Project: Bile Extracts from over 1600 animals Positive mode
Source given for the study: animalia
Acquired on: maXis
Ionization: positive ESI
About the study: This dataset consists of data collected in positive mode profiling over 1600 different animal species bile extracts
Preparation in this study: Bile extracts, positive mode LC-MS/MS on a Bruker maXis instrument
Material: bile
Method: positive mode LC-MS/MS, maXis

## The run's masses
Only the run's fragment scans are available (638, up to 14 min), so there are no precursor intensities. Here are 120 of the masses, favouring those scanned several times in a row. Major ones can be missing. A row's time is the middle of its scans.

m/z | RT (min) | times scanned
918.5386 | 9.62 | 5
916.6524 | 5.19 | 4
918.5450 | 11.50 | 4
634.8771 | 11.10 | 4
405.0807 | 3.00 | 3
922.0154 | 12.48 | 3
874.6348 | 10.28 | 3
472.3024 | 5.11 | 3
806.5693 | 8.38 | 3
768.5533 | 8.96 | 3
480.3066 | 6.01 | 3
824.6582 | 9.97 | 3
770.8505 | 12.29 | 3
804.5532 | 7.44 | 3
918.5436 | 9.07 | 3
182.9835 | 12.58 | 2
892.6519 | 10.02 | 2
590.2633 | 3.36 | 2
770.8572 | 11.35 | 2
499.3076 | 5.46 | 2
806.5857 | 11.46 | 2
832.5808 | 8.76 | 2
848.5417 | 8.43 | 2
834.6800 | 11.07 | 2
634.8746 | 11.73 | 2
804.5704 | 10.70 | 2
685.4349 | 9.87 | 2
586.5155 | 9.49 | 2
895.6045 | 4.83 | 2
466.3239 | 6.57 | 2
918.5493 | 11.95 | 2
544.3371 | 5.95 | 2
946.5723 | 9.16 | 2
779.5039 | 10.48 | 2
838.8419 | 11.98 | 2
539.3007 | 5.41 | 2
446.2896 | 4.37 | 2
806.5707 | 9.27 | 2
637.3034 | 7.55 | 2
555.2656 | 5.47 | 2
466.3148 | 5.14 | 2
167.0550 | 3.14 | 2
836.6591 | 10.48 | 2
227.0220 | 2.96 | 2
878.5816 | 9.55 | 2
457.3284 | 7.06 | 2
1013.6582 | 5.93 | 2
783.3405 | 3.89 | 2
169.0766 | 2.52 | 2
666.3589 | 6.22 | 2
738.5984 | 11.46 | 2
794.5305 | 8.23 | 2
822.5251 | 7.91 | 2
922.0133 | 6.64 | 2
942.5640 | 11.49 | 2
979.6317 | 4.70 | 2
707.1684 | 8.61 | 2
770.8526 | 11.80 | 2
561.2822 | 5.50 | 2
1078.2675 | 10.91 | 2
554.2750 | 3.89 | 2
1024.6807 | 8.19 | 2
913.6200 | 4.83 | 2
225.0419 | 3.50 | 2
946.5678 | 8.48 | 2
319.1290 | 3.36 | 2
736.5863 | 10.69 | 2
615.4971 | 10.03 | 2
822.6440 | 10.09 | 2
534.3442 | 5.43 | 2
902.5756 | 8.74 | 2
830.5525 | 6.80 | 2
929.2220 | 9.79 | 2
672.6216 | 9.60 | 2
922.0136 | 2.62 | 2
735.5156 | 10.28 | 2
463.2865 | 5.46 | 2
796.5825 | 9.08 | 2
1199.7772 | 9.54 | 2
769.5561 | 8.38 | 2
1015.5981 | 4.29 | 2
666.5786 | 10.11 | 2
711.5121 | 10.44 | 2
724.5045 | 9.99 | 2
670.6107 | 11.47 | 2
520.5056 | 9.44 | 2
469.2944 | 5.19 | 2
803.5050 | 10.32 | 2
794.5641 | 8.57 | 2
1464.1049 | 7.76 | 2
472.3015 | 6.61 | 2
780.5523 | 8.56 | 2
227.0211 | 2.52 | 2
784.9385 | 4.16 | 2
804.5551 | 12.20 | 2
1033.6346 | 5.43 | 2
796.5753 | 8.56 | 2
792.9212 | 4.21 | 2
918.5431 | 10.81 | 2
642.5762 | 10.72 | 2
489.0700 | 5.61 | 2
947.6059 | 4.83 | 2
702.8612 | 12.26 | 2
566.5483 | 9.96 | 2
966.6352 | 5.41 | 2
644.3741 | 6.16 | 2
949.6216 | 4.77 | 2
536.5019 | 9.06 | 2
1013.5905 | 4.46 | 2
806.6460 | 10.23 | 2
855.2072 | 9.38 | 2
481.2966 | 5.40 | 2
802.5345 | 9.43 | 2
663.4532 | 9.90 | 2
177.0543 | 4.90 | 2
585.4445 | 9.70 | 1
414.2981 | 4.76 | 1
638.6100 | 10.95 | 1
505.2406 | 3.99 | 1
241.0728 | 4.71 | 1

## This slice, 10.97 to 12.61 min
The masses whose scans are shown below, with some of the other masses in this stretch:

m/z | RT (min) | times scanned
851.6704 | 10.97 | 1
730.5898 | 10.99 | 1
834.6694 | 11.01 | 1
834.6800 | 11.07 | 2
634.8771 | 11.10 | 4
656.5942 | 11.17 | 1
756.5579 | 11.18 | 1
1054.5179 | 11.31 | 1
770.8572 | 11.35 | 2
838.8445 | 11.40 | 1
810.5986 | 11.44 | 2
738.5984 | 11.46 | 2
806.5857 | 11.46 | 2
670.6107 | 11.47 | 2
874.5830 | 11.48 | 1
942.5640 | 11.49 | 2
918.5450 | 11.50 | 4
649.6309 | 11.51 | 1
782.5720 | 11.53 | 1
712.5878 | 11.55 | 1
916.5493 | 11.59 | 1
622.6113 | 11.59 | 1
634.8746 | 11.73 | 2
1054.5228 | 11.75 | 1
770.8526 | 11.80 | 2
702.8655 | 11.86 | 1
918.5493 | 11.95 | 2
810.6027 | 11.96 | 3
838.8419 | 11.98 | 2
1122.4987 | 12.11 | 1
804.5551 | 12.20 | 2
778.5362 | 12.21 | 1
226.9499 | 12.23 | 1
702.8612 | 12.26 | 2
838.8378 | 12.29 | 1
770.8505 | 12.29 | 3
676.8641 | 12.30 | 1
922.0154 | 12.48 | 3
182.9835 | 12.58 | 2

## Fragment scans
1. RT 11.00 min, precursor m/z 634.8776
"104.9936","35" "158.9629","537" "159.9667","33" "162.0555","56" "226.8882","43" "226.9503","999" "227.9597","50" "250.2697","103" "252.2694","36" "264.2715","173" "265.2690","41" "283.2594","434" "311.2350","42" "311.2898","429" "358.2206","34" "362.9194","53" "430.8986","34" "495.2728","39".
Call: Likely salt cluster ion.

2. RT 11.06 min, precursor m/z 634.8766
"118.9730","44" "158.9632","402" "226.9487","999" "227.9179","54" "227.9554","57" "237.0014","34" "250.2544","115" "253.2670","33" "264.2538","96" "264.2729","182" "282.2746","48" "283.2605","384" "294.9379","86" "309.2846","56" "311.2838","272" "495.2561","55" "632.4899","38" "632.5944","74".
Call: Likely salt cluster ion.

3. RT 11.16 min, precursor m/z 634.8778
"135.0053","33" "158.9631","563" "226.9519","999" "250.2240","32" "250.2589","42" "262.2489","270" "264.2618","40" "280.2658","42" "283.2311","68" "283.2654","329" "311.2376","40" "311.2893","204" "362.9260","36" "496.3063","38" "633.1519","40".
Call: Likely salt cluster ion. A better scan would help confirm this.

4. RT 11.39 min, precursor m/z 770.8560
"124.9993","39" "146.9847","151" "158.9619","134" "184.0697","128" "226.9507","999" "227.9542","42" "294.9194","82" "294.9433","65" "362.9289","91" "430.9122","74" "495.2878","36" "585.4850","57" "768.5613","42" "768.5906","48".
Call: Likely salt cluster ion. A better scan would help confirm this.

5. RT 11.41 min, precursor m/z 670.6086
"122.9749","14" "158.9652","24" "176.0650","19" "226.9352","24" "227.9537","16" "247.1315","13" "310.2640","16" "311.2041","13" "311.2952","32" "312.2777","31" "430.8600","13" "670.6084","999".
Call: Ion formula probably C44H80NO3+. A better scan would help confirm this.

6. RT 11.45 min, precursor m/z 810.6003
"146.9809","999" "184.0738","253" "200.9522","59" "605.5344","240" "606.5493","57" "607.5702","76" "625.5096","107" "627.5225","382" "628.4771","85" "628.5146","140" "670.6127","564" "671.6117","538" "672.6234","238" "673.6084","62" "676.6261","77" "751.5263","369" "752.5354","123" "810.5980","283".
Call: Losses from the precursor: C3H9N to 751.5263. Ion formula probably C46H85NO8P+. Likely class: Glycerophospholipids.

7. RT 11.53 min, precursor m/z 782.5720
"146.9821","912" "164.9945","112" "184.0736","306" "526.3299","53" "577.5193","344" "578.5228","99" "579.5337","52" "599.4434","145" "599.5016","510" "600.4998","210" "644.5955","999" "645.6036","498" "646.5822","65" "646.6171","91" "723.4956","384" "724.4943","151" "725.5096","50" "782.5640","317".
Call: Losses from the precursor: C3H9N to 723.4956. Ion formula probably C42H82NNaO8P+. Likely class: Glycerophospholipids.

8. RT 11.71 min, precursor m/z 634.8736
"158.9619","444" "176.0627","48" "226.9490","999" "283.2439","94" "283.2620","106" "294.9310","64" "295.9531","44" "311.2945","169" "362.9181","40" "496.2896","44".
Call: Likely salt cluster ion.

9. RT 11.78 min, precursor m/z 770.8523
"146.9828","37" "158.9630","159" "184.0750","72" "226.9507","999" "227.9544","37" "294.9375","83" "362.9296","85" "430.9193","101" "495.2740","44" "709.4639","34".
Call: Likely salt cluster ion.

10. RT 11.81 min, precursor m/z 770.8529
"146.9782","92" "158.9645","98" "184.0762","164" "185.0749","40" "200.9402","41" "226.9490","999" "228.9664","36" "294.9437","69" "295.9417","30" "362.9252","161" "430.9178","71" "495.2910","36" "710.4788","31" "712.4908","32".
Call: Likely salt cluster ion.

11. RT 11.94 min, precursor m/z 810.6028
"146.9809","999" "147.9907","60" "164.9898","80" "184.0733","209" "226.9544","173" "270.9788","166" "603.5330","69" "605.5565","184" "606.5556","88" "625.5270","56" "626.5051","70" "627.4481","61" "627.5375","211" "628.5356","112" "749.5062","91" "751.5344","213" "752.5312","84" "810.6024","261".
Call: Losses from the precursor: C3H9N to 751.5344. Ion formula C46H85NO8P+; adduct and structure open.

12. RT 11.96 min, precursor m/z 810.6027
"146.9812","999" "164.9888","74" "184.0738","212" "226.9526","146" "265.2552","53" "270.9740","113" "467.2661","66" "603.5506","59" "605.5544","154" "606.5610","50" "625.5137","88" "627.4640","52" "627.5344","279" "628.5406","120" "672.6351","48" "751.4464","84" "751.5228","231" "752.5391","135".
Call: Assigned product ions: 751.5228 C43H76O8P+, 627.5344 C41H71O4+. Ion formula C46H85NO8P+; adduct and structure open.

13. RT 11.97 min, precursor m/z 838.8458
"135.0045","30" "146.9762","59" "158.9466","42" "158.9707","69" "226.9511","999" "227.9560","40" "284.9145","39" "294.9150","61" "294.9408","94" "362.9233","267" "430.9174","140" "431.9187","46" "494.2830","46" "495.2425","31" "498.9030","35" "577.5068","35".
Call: Reads as salt cluster ion (C12H8O20F6Na11+).

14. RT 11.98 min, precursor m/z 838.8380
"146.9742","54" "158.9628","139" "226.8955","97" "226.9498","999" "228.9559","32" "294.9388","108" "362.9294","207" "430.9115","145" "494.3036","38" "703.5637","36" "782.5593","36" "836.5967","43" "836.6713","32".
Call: Likely salt cluster ion.

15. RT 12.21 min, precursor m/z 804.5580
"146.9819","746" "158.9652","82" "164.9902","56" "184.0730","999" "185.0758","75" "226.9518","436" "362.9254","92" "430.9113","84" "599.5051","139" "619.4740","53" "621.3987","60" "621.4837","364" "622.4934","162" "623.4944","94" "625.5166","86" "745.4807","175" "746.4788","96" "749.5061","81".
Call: Tentatively the lipid PC 38:7 (C46H78NO8P, [M+H]+). A better scan would help confirm this.

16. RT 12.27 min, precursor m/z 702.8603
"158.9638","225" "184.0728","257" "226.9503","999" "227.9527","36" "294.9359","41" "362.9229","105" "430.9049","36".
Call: Likely salt cluster ion. A better scan would help confirm this.

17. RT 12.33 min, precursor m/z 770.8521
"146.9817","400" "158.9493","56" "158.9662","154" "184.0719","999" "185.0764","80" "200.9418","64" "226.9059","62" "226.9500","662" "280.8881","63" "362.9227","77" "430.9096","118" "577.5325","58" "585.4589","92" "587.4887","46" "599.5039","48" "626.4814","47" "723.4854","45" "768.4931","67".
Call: Likely salt cluster ion. A better scan would help confirm this.

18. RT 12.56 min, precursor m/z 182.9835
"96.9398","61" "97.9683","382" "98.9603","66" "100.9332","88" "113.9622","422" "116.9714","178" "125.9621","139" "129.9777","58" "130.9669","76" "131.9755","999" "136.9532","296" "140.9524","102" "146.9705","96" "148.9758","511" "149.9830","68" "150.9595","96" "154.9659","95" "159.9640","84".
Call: Likely inorganic or metal-containing ion.

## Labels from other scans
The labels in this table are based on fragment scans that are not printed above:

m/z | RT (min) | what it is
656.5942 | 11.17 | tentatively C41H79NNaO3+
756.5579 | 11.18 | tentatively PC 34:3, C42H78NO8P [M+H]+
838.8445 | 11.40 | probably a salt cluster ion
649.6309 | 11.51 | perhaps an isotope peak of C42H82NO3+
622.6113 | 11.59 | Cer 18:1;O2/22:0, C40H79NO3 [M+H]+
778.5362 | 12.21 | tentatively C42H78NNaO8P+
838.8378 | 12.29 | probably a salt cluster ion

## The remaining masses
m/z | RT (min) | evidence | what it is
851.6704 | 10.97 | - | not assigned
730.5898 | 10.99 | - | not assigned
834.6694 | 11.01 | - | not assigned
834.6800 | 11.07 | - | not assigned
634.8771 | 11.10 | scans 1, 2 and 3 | probably a salt cluster ion
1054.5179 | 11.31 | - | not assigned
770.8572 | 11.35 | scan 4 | probably a salt cluster ion
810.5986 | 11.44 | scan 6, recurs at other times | tentatively C46H85NO8P+ (perhaps background, or a peak's tail)
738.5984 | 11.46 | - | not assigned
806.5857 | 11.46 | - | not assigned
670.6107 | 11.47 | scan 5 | tentatively C44H80NO3+
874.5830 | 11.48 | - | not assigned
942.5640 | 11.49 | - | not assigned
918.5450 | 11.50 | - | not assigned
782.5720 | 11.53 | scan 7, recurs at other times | tentatively C42H82NNaO8P+ (perhaps background, or a peak's tail)
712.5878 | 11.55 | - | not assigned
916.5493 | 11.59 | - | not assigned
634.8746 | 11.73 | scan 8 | probably a salt cluster ion
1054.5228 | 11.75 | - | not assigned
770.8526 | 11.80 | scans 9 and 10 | probably a salt cluster ion
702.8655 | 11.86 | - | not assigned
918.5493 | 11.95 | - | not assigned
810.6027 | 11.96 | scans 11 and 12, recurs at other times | probably C46H85NO8P+ (perhaps background, or a peak's tail)
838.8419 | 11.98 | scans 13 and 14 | probably a salt cluster ion
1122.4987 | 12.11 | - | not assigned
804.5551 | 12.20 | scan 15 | tentatively PC 38:7, C46H78NO8P [M+H]+
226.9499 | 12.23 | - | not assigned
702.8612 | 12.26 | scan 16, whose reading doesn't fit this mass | not assigned
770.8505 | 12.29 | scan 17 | probably a salt cluster ion
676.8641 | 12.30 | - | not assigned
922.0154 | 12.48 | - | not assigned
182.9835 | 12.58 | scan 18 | probably an inorganic or metal-containing ion